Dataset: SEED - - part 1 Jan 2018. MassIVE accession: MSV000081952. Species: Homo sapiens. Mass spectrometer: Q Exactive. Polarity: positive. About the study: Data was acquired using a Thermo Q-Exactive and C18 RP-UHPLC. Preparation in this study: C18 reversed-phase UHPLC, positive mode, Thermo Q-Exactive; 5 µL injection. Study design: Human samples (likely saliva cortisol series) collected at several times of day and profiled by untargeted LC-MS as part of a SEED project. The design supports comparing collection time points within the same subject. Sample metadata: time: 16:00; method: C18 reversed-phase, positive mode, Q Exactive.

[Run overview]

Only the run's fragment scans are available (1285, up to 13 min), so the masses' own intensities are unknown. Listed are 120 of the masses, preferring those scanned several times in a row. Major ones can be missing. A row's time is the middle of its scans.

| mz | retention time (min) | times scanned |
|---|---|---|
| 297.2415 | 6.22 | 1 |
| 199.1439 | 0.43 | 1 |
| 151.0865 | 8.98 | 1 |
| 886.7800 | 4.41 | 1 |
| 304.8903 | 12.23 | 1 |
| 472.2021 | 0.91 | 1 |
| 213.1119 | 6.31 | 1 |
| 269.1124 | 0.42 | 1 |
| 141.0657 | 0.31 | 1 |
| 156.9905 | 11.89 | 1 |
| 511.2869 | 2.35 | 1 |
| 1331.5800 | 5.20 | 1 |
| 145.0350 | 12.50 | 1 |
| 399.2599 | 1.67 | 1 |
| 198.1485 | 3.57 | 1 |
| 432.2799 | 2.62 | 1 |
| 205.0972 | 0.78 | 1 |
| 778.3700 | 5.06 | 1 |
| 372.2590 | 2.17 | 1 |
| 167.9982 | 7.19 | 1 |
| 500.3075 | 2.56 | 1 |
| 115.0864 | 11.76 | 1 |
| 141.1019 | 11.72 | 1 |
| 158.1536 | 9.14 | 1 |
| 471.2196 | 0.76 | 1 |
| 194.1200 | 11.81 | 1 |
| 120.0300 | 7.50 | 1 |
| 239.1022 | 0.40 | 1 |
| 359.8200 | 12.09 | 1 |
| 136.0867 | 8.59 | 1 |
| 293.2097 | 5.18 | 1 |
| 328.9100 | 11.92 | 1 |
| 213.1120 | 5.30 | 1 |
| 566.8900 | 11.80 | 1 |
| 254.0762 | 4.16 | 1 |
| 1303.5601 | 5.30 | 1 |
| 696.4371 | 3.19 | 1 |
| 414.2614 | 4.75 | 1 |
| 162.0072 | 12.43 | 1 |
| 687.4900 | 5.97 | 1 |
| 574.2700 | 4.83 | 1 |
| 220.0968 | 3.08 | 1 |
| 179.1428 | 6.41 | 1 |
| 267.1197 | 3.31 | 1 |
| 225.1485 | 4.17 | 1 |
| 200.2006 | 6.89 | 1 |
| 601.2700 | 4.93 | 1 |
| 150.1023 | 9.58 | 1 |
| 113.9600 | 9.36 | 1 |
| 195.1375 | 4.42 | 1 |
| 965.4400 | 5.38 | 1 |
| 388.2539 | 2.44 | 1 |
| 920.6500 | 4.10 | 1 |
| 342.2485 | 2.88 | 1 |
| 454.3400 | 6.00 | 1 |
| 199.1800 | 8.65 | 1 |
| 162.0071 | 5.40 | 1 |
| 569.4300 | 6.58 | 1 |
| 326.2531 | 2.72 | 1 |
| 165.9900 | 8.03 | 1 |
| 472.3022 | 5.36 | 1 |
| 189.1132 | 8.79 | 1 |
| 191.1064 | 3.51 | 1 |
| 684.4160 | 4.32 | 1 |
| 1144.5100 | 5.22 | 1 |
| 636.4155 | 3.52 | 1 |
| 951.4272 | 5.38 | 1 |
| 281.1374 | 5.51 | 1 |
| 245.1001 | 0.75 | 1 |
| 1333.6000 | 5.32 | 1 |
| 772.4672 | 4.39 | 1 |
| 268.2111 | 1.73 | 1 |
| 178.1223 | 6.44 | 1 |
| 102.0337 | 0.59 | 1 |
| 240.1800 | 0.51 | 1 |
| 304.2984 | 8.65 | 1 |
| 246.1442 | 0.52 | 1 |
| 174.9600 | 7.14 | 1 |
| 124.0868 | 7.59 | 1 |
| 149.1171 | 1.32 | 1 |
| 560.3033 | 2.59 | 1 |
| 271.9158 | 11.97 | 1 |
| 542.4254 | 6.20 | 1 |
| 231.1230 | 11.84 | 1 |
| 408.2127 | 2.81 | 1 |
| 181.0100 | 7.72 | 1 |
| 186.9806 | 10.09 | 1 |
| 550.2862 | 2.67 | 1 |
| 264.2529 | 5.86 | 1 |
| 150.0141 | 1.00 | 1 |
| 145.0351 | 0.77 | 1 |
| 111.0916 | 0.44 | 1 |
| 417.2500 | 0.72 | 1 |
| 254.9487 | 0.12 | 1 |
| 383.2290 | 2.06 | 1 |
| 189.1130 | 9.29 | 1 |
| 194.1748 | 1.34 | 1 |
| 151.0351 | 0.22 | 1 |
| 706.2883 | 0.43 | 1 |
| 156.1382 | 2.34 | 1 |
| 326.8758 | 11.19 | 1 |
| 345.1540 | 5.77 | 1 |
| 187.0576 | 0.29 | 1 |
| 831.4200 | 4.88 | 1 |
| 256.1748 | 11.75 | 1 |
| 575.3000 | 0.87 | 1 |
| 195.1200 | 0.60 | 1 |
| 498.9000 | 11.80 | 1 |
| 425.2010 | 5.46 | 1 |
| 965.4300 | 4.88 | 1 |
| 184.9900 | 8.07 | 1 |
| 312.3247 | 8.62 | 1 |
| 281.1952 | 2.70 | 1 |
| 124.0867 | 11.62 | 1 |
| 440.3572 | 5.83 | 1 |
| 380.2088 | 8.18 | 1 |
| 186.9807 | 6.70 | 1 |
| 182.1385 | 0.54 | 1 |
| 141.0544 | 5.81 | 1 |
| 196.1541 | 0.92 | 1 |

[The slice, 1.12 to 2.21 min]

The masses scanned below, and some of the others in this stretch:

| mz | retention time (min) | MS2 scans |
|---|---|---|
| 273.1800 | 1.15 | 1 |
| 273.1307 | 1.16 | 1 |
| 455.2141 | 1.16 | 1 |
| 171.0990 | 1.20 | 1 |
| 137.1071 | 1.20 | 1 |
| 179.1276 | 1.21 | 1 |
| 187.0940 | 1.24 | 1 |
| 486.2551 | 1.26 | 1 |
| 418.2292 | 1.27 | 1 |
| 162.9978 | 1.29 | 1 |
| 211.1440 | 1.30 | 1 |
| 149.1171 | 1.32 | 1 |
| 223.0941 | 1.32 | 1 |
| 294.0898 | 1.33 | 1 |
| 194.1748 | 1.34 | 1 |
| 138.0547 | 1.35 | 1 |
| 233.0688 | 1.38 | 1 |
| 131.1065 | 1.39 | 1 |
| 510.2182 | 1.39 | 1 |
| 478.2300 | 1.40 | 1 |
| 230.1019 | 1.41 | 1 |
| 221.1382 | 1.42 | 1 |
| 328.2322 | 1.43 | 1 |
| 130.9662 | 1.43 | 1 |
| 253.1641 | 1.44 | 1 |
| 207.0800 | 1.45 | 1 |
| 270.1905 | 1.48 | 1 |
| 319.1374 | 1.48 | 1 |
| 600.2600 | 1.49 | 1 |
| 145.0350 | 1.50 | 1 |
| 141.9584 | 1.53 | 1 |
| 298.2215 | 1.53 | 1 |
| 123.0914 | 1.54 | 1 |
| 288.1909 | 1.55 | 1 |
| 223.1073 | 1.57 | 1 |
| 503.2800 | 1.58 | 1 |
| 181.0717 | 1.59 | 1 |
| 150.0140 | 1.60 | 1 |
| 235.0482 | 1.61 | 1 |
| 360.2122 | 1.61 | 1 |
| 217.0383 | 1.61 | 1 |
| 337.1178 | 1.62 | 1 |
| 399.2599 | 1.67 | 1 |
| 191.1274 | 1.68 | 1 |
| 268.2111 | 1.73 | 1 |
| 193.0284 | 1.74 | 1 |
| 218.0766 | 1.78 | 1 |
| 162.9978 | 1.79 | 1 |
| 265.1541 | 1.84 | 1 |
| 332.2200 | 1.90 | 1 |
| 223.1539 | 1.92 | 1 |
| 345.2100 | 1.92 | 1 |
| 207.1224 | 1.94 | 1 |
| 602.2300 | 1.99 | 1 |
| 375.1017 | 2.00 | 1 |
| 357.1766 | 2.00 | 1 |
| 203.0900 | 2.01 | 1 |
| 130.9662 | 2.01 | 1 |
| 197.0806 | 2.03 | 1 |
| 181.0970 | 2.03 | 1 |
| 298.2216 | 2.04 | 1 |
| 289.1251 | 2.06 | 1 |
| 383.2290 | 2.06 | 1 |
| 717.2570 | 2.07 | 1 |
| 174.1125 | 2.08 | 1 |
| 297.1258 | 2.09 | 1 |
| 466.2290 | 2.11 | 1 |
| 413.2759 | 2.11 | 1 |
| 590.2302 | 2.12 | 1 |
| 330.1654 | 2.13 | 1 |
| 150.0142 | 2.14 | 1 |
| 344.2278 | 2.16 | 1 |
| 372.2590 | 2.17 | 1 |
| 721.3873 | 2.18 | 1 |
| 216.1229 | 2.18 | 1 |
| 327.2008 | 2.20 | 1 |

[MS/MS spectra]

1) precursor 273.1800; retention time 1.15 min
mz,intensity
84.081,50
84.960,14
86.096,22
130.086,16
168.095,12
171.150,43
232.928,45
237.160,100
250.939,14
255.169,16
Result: Likely formula C13H24N2O4 ([M+H]+, ion C13H25N2O4+).
Peaks: m/z 255.169 C13H23N2O3+ loss of H2O; m/z 237.160 C13H21N2O2+ loss of 2 H2O; m/z 171.150 C9H19N2O+; m/z 130.086 C6H12NO2+; m/z 86.096 C5H12N+; m/z 84.081 C5H10N+

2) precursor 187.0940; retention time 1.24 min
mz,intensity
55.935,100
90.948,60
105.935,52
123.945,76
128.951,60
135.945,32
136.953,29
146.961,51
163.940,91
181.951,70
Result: Formula: undetermined. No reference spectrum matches.

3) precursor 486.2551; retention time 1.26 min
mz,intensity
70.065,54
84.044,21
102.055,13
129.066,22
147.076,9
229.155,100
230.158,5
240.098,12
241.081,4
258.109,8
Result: Ion formula C21H36N5O8+; adduct and structure open.
Peaks: m/z 258.109 C10H16N3O5+; m/z 240.098 C10H14N3O4+; m/z 229.155 C11H21N2O3+; m/z 147.076 C5H11N2O3+; m/z 129.066 C5H9N2O2+; m/z 102.055 C4H8NO2+; m/z 84.044 C4H6NO+; m/z 70.065 C4H8N+

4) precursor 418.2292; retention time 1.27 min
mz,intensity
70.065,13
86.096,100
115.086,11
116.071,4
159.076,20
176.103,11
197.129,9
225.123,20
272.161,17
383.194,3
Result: Likely formula C17H31N5O7 ([M+H]+, ion C17H32N5O7+).
Peaks: m/z 272.161 C12H22N3O4+; m/z 225.123 C11H17N2O3+; m/z 197.129 C10H17N2O2+; m/z 176.103 C6H14N3O3+; m/z 159.076 C6H11N2O3+; m/z 116.071 C5H10NO2+; m/z 115.086 C5H11N2O+; m/z 86.096 C5H12N+; m/z 70.065 C4H8N+

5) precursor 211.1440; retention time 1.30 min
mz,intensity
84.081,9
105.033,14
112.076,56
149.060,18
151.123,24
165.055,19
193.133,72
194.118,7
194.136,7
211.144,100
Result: Ion formula C11H19N2O2+; adduct and structure open.
Peaks: m/z 211.144 precursor; m/z 194.118 C11H16NO2+ loss of NH3; m/z 193.133 C11H17N2O+ loss of H2O; m/z 151.123 C9H15N2+ loss of C2H4O2; m/z 112.076 C6H10NO+ loss of C5H9NO; m/z 105.033 C7H5O+; m/z 84.081 C5H10N+

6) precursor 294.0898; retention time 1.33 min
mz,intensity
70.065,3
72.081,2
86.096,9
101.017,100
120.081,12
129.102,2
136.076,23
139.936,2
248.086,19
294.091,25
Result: Likely formula C13H15N3O3S ([M+H]+, ion C13H16N3O3S+).
Peaks: m/z 294.091 precursor; m/z 248.086 C12H14N3OS+ loss of CH2O2; m/z 136.076 C8H10NO+; m/z 120.081 C8H10N+; m/z 101.017 C3H5N2S+; m/z 86.096 C5H12N+
Chance of each structure for C13H15N3O3S [M+H]+: NC1=NC(C(=O)NC(Cc2ccccc2)C(=O)O)CS1 (in silico) 0.21; other 0.79

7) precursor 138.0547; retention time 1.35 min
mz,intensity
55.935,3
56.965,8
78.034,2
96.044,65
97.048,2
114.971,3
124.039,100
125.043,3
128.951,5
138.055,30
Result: Ion formula C7H8NO2+; adduct and structure open.
Peaks: m/z 138.055 precursor; m/z 124.039 C6H6NO2+ loss of CH2; m/z 96.044 C5H6NO+ loss of C2H2O

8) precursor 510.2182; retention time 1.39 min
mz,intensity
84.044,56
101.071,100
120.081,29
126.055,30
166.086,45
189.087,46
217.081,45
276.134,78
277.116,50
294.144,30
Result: Likely formula C22H31N5O9 ([M+H]+, ion C22H32N5O9+).
Peaks: m/z 294.144 C14H20N3O4+; m/z 276.134 C14H18N3O3+; m/z 217.081 C8H13N2O5+; m/z 189.087 C7H13N2O4+; m/z 166.086 C9H12NO2+; m/z 126.055 C6H8NO2+; m/z 120.081 C8H10N+; m/z 101.071 C4H9N2O+; m/z 84.044 C4H6NO+
Chance of each structure for C22H31N5O9 [M+H]+: NC(=O)CCC(NC(=O)C(CCC(=O)O)NC(=O)C(N)CO)C(=O)NC(Cc1ccccc1)C(=O)O (in silico) 0.17; other 0.83

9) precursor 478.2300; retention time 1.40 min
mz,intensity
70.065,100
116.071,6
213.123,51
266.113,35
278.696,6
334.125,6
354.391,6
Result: Likely formula C22H31N5O7 ([M+H]+, ion C22H32N5O7+).
Peaks: m/z 266.113 C12H16N3O4+; m/z 213.123 C10H17N2O3+; m/z 116.071 C5H10NO2+; m/z 70.065 C4H8N+
Chance of each structure for C22H31N5O7 [M+H]+: O=C1CCC(C(=O)NCC(=O)N2CCCC2C(=O)N2CCCC2C(=O)N2CCCC2C(=O)O)N1 (in silico) 0.20; other 0.80

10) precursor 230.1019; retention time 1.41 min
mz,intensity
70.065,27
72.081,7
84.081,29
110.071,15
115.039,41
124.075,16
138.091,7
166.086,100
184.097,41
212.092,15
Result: Likely formula C10H15NO5 ([M+H]+, ion C10H16NO5+).
Peaks: m/z 212.092 C10H14NO4+ loss of H2O; m/z 184.097 C9H14NO3+ loss of CH2O2; m/z 166.086 C9H12NO2+ loss of CH2O2 + H2O; m/z 138.091 C8H12NO+ loss of C2H4O4; m/z 124.075 C7H10NO+; m/z 115.039 C5H7O3+; m/z 84.081 C5H10N+; m/z 72.081 C4H10N+; m/z 70.065 C4H8N+
Chance of each structure for C10H15NO5 [M+H]+: 1-(4-carboxybutanoyl)pyrrolidine-2-carboxylic acid, O=C(O)CCCC(=O)N1CCCC1C(=O)O 0.36; other 0.64

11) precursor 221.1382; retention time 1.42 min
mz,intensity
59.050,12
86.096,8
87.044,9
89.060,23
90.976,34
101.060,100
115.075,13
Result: Likely formula C10H20O5 ([M+H]+, ion C10H21O5+).
Peaks: m/z 115.075 C6H11O2+; m/z 101.060 C5H9O2+; m/z 89.060 C4H9O2+; m/z 87.044 C4H7O2+; m/z 59.050 C3H7O+
Chance of each structure for C10H20O5 [M+H]+: 2-[2-(2-methoxyethoxy)ethoxy]ethyl propanoate, CCC(=O)OCCOCCOCCOC 0.07; 1-[2-[2-(2-methoxyethoxy)ethoxy]ethoxy]propan-2-one, COCCOCCOCCOCC(C)=O (in silico) 0.05; other 0.88

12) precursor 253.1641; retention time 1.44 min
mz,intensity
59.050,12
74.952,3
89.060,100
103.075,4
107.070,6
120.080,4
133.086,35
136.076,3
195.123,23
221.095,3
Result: Likely formula C11H24O6 ([M+H]+, ion C11H25O6+).
Peaks: m/z 195.123 C8H19O5+ loss of C3H6O; m/z 133.086 C6H13O3+; m/z 107.070 C4H11O3+; m/z 103.075 C5H11O2+; m/z 89.060 C4H9O2+; m/z 59.050 C3H7O+
Chance of each structure for C11H24O6 [M+H]+: CC(CO)OCCOCCOCCOCCO (in silico) 0.11; other 0.89

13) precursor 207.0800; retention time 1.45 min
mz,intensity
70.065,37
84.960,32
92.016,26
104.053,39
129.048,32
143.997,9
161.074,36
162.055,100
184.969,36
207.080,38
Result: Neutral losses: CH2O2 to 161.074. Low-mass fragments fit 70.065 C4H8N+. Formula: undetermined. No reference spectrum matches.

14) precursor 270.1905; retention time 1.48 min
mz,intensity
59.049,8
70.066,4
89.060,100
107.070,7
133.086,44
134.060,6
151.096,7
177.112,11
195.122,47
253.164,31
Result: Elutes with scan 12, and the two masses fit one molecule, C11H24O6, as [M+H]+ there and [M+NH4]+ here. The ion is then C11H28NO6+.
Peaks: m/z 253.164 C11H25O6+ loss of NH3; m/z 195.122 C8H19O5+ loss of C3H9NO; m/z 177.112 C8H17O4+; m/z 151.096 C6H15O4+; m/z 133.086 C6H13O3+; m/z 107.070 C4H11O3+; m/z 89.060 C4H9O2+; m/z 59.049 C3H7O+
Chance of each structure for C11H24O6 [M+NH4]+: CC(CO)OCCOCCOCCOCCO (in silico) 0.10; CC(O)COCCOCCOCCOCCO 0.10; 2,5,8,11,14-Pentaoxahexadecan-16-ol, COCCOCCOCCOCCOCCO 0.07; other 0.73

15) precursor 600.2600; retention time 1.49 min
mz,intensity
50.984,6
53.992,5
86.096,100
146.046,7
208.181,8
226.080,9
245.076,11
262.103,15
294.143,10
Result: Ion formula C24H38N7O11+; adduct and structure open.
Peaks: m/z 262.103 C9H16N3O6+; m/z 245.076 C7H11N5O5+•; m/z 208.181 C12H22N3+; m/z 146.046 C6H4N5+; m/z 86.096 C5H12N+

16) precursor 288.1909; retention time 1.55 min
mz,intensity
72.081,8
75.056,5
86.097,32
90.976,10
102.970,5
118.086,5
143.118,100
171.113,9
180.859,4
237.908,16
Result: Likely formula C13H25N3O4 ([M+H]+, ion C13H26N3O4+).
Peaks: m/z 171.113 C8H15N2O2+; m/z 143.118 C7H15N2O+; m/z 118.086 C5H12NO2+; m/z 86.097 C5H12N+; m/z 75.056 C2H7N2O+; m/z 72.081 C4H10N+
Chance of each structure for C13H25N3O4 [M+H]+: Gly-Ile-Val, CCC(C)C(NC(=O)CN)C(=O)NC(C(=O)O)C(C)C 0.23; Gly-Leu-Val, CC(C)CC(NC(=O)CN)C(=O)NC(C(=O)O)C(C)C 0.07; other 0.70

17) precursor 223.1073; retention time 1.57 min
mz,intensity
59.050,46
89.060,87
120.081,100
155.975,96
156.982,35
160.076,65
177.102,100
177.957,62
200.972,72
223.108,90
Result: Likely formula C11H14N2O3 ([M+H]+, ion C11H15N2O3+).
Peaks: m/z 223.108 precursor; m/z 177.102 C10H13N2O+ loss of CH2O2; m/z 160.076 C10H10NO+ loss of CH5NO2; m/z 120.081 C8H10N+; m/z 59.050 C3H7O+

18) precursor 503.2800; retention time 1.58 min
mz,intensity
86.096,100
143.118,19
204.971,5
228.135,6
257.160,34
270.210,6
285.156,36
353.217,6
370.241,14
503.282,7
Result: Likely formula C21H38N6O8 ([M+H]+, ion C21H39N6O8+).
Peaks: m/z 503.282 precursor; m/z 285.156 C12H21N4O4+; m/z 257.160 C11H21N4O3+; m/z 143.118 C7H15N2O+; m/z 86.096 C5H12N+

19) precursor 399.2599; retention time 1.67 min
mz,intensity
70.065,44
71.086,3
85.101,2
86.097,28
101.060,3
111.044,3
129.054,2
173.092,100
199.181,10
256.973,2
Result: Likely formula C19H34N4O5 ([M+H]+, ion C19H35N4O5+).
Peaks: m/z 199.181 C11H23N2O+; m/z 173.092 C7H13N2O3+; m/z 86.097 C5H12N+; m/z 70.065 C4H8N+

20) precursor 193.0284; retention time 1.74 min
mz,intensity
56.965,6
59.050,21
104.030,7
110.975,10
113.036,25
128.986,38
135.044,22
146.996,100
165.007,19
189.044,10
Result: Probably not a sample metabolite as such: calcium adduct ion, CaC7H9N2O2+.

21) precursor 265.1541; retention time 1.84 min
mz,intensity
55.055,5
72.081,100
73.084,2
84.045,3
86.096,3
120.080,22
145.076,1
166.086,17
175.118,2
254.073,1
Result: Putatively Valylphenylalanine (C14H20N2O3, [M+H]+): C(=O)(NC(Cc1ccccc1)C(=O)O)C(N)C(C)C.
Peaks: m/z 166.086 C9H12NO2+ (*NC(Cc1ccccc1)C(=O)O); m/z 120.080 C8H10N+ phenylalanine immonium; m/z 86.096 C5H12N+; m/z 72.081 C4H10N+ valine immonium; m/z 55.055 C4H7+

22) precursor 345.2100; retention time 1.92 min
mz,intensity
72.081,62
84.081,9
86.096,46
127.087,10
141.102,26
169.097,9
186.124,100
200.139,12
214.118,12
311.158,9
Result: Likely formula C15H28N4O5 ([M+H]+, ion C15H29N4O5+).
Peaks: m/z 214.118 C9H16N3O3+; m/z 200.139 C9H18N3O2+; m/z 186.124 C8H16N3O2+; m/z 169.097 C8H13N2O2+; m/z 141.102 C7H13N2O+; m/z 127.087 C6H11N2O+; m/z 86.096 C5H12N+; m/z 84.081 C5H10N+; m/z 72.081 C4H10N+

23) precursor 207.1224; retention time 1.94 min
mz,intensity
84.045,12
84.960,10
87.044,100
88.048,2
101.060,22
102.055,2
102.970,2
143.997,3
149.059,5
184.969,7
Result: Likely formula C9H18O5 ([M+H]+, ion C9H19O5+).
Peaks: m/z 101.060 C5H9O2+; m/z 87.044 C4H7O2+

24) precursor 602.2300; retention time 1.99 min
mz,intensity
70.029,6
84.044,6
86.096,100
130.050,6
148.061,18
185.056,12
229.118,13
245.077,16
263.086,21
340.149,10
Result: Likely formula C24H35N5O13 ([M+H]+, ion C24H36N5O13+).
Peaks: m/z 340.149 C15H22N3O6+; m/z 245.077 C9H13N2O6+; m/z 229.118 C10H17N2O4+; m/z 185.056 C7H9N2O4+; m/z 148.061 C5H10NO4+; m/z 130.050 C5H8NO3+; m/z 86.096 C5H12N+; m/z 84.044 C4H6NO+; m/z 70.029 C3H4NO+

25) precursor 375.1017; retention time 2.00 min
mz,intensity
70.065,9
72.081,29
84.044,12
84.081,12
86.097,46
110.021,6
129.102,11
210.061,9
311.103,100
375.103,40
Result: Low-mass fragments fit 86.097 C5H12N+, 84.081 C5H10N+, 84.044 C4H6NO+, 72.081 C4H10N+, 70.065 C4H8N+. Formula candidates: C18H19N2O5S+ 0.09. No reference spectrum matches.

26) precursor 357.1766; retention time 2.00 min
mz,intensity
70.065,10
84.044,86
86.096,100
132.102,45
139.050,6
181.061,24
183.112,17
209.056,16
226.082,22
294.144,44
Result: Likely formula C15H24N4O6 ([M+H]+, ion C15H25N4O6+).
Peaks: m/z 294.144 C14H20N3O4+ loss of CH5NO2; m/z 226.082 C9H12N3O4+; m/z 209.056 C9H9N2O4+; m/z 183.112 C9H15N2O2+; m/z 181.061 C8H9N2O3+; m/z 139.050 C6H7N2O2+; m/z 132.102 C6H14NO2+; m/z 86.096 C5H12N+; m/z 84.044 C4H6NO+; m/z 70.065 C4H8N+

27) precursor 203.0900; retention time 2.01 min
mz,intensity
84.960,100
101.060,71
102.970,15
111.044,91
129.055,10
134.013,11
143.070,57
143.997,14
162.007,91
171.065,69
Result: Low-mass fragments fit 143.070 C7H11O3+, 129.055 C6H9O3+, 111.044 C6H7O2+, 101.060 C5H9O2+. Formula: undetermined. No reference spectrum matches.

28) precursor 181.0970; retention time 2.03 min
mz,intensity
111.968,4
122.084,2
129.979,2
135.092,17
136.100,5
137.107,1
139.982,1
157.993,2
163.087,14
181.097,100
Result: Ion formula C9H13N2O2+; adduct and structure open.
Peaks: m/z 181.097 precursor; m/z 163.087 C9H11N2O+ loss of H2O; m/z 137.107 C8H13N2+ loss of CO2; m/z 136.100 C8H12N2+•; m/z 135.092 C8H11N2+ loss of CH2O2

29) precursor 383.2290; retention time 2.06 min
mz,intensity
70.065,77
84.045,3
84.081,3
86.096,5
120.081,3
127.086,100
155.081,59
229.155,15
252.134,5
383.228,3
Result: Likely formula C18H30N4O5 ([M+H]+, ion C18H31N4O5+).
Peaks: m/z 383.228 precursor; m/z 252.134 C12H18N3O3+; m/z 229.155 C11H21N2O3+; m/z 155.081 C7H11N2O2+; m/z 127.086 C6H11N2O+; m/z 86.096 C5H12N+; m/z 70.065 C4H8N+
Chance of each structure for C18H30N4O5 [M+H]+: CC(C)CC(NC(=O)C1CCCN1C(=O)C1CCCN1C(=O)CN)C(=O)O (in silico) 0.10; CCC(C)C(NC(=O)C1CCCN1C(=O)C1CCCN1C(=O)CN)C(=O)O (in silico) 0.06; other 0.84

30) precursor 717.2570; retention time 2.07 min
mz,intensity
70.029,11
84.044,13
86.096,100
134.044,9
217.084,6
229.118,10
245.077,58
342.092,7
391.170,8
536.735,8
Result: Low-mass fragments fit 86.096 C5H12N+, 84.044 C4H6NO+, 70.029 C3H4NO+. Formula: undetermined. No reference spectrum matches.

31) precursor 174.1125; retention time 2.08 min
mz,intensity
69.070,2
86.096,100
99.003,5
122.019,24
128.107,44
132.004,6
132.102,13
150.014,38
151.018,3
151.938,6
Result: Likely formula C8H15NO3 ([M+H]+, ion C8H16NO3+).
Peaks: m/z 132.102 C6H14NO2+ loss of C2H2O; m/z 128.107 C7H14NO+ loss of CH2O2; m/z 86.096 C5H12N+ loss of C3H4O3
Chance of each structure for C8H15NO3 [M+H]+: N-acetyl-l-leucine, CC(=O)NC(CC(C)C)C(=O)O 0.19; N-Acetyl-allo-isoleucine, CCC(C)C(NC(C)=O)C(=O)O 0.12; N-acetyl-d-norleucine, CCCCC(NC(C)=O)C(=O)O 0.10; other 0.59

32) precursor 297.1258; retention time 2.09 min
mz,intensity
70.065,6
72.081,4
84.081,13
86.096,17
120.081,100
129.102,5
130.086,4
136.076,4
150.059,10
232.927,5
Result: [M+H]+ of C14H20N2O3S: H-Phe-Met-OH, CSCCC(NC(=O)C(N)Cc1ccccc1)C(=O)O, or an isomer much like it.
Peaks: m/z 150.059 C5H12NO2S+; m/z 129.102 C6H13N2O+; m/z 120.081 C8H10N+; m/z 86.096 C5H12N+; m/z 84.081 C5H10N+; m/z 72.081 C4H10N+; m/z 70.065 C4H8N+

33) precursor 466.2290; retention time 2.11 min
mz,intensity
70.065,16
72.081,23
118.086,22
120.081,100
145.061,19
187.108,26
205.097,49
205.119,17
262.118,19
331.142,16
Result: Likely formula C21H31N5O7 ([M+H]+, ion C21H32N5O7+).
Peaks: m/z 262.118 C13H16N3O3+; m/z 205.119 C8H17N2O4+; m/z 205.097 C11H13N2O2+; m/z 187.108 C8H15N2O3+; m/z 145.061 C5H9N2O3+; m/z 120.081 C8H10N+; m/z 118.086 C5H12NO2+; m/z 72.081 C4H10N+; m/z 70.065 C4H8N+
Chance of each structure for C21H31N5O7 [M+H]+: CC(C)C(NC(=O)C(CO)NC(=O)CNC(=O)CNC(=O)C(N)Cc1ccccc1)C(=O)O (in silico) 0.20; CC(C)C(NC(=O)C(CO)NC(=O)CNC(=O)C(Cc1ccccc1)NC(=O)CN)C(=O)O 0.04; other 0.76

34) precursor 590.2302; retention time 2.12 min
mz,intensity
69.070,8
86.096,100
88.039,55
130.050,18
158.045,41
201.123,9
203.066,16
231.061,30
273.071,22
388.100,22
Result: Likely formula C23H35N5O13 ([M+H]+, ion C23H36N5O13+). Class: Carboxylic acids and derivatives.
Peaks: m/z 273.071 C10H13N2O7+; m/z 231.061 C8H11N2O6+; m/z 203.066 C7H11N2O5+; m/z 201.123 C9H17N2O3+; m/z 158.045 C6H8NO4+; m/z 130.050 C5H8NO3+; m/z 88.039 C3H6NO2+; m/z 86.096 C5H12N+; m/z 69.070 C5H9+
Chance of each structure for C23H35N5O13 [M+H]+: CCC(C)C(NC(=O)C(CC(=O)O)NC(=O)C(CC(=O)O)NC(=O)C(CC(=O)O)NC(C)=O)C(=O)NC(C)C(=O)O (in silico) 0.19; other 0.81

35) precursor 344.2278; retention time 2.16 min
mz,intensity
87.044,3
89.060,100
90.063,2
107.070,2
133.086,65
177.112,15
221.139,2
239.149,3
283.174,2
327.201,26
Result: C14H30O8, seen as [M+NH4]+; assigned to heptaethylene glycol, OCCOCCOCCOCCOCCOCCOCCO. Class: Organooxygen compounds.
Peaks: m/z 327.201 C14H31O8+ loss of NH3; m/z 177.112 C8H17O4+ (*CCOCCOCCOCCO); m/z 133.086 C6H13O3+ (*CCOCCOCCO); m/z 89.060 C4H9O2+ (*CCOCCO)
Chance of each structure for C14H30O8 [M+NH4]+: heptaethylene glycol, OCCOCCOCCOCCOCCOCCOCCO 0.96; other 0.04

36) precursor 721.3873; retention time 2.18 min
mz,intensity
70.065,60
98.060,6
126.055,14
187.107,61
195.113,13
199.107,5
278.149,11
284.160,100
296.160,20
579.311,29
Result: Low-mass fragments fit 126.055 C6H8NO2+, 98.060 C5H8NO+, 70.065 C4H8N+. Formula: undetermined. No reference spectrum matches.

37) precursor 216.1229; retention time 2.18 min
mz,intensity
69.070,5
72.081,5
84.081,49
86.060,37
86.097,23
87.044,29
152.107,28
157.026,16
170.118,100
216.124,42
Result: Likely formula C10H17NO4 ([M+H]+, ion C10H18NO4+).
Peaks: m/z 216.124 precursor; m/z 170.118 C9H16NO2+ loss of CH2O2; m/z 152.107 C9H14NO+ loss of CH2O2 + H2O; m/z 87.044 C4H7O2+; m/z 86.097 C5H12N+; m/z 86.060 C4H8NO+; m/z 84.081 C5H10N+; m/z 72.081 C4H10N+; m/z 69.070 C5H9+

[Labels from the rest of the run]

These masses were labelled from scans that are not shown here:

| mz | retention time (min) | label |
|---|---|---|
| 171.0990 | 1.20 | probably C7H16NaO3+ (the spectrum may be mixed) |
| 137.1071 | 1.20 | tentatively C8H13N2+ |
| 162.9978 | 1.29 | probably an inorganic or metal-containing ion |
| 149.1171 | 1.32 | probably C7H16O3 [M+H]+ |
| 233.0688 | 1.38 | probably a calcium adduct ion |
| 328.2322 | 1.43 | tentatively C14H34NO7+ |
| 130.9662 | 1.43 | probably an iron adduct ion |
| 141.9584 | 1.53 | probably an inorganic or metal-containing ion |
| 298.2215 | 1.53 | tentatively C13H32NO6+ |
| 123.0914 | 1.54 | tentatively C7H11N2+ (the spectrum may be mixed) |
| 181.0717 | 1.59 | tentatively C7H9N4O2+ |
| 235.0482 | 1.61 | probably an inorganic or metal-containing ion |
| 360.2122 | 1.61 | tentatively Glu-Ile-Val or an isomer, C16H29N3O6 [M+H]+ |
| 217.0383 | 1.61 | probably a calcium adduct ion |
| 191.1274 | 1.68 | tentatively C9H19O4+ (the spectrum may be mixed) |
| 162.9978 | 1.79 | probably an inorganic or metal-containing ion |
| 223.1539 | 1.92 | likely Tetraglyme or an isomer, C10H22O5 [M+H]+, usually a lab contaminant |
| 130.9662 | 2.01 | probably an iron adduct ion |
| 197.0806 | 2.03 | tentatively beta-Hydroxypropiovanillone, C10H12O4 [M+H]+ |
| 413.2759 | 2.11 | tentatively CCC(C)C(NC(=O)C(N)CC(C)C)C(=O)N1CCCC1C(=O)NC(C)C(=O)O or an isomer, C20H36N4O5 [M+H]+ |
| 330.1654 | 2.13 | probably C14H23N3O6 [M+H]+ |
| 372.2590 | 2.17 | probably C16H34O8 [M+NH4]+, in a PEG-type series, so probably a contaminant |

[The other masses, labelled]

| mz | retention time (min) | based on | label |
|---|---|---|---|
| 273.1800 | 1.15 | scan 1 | probably C13H24N2O4 [M+H]+ |
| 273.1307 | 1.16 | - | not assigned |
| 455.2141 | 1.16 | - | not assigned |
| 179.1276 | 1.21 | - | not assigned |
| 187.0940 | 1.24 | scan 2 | not assigned |
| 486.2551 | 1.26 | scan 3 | C21H36N5O8+ |
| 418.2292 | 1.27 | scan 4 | probably C17H31N5O7 [M+H]+ |
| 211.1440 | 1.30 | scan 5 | C11H19N2O2+ |
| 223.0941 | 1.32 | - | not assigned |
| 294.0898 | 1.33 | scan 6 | probably C13H15N3O3S [M+H]+ |
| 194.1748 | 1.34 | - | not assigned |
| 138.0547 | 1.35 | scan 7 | C7H8NO2+ |
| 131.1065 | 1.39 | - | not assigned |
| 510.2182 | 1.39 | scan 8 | probably C22H31N5O9 [M+H]+ |
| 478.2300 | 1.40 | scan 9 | probably C22H31N5O7 [M+H]+ |
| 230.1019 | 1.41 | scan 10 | probably C10H15NO5 [M+H]+ |
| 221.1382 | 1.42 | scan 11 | probably C10H20O5 [M+H]+ |
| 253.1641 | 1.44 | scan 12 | probably C11H24O6 [M+H]+ |
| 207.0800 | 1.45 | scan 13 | not assigned |
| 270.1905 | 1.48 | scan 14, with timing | probably [M+NH4]+ of the molecule that gives 253.1641 (C11H24O6) |
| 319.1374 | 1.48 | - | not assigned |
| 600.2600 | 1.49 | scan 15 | C24H38N7O11+ |
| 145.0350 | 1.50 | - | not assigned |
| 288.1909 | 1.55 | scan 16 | probably C13H25N3O4 [M+H]+ |
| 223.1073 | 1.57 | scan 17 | probably C11H14N2O3 [M+H]+ |
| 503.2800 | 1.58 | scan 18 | probably C21H38N6O8 [M+H]+ |
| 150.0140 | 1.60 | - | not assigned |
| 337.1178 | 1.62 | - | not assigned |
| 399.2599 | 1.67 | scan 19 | probably C19H34N4O5 [M+H]+ |
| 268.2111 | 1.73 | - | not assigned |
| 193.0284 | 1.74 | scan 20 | probably a calcium adduct ion |
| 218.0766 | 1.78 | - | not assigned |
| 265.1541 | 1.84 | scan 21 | putatively Valylphenylalanine, C14H20N2O3 [M+H]+ |
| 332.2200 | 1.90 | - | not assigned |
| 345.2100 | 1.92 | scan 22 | probably C15H28N4O5 [M+H]+ |
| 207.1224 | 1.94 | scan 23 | probably C9H18O5 [M+H]+ |
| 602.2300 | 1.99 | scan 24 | probably C24H35N5O13 [M+H]+ |
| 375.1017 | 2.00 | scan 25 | not assigned |
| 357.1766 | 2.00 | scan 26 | probably C15H24N4O6 [M+H]+ |
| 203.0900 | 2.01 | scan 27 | not assigned |
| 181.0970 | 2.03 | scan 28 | C9H13N2O2+ |
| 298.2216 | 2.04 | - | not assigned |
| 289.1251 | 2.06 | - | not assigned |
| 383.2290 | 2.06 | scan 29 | probably C18H30N4O5 [M+H]+ |
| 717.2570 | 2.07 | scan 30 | not assigned |
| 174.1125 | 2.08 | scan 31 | probably C8H15NO3 [M+H]+ |
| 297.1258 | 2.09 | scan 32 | H-Phe-Met-OH or an isomer, C14H20N2O3S [M+H]+ |
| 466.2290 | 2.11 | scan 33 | probably C21H31N5O7 [M+H]+ |
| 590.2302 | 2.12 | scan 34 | probably C23H35N5O13 [M+H]+ |
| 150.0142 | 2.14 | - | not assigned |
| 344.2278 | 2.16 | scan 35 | heptaethylene glycol, C14H30O8 [M+NH4]+, usually a lab contaminant |
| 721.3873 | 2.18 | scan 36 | not assigned |
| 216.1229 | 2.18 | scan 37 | probably C10H17NO4 [M+H]+ |
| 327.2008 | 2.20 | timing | probably [M+H]+ of the molecule that gives 344.2278 (heptaethylene glycol), usually a lab contaminant |

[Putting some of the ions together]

- At 1.44 min, 2 masses probably come from one molecule, C11H24O6: 253.1641 [M+H]+ and 270.1905 [M+NH4]+.
- At 2.16 min, 2 masses probably come from one molecule, heptaethylene glycol (C14H30O8), usually a lab contaminant: 344.2278 [M+NH4]+ and 327.2008 [M+H]+.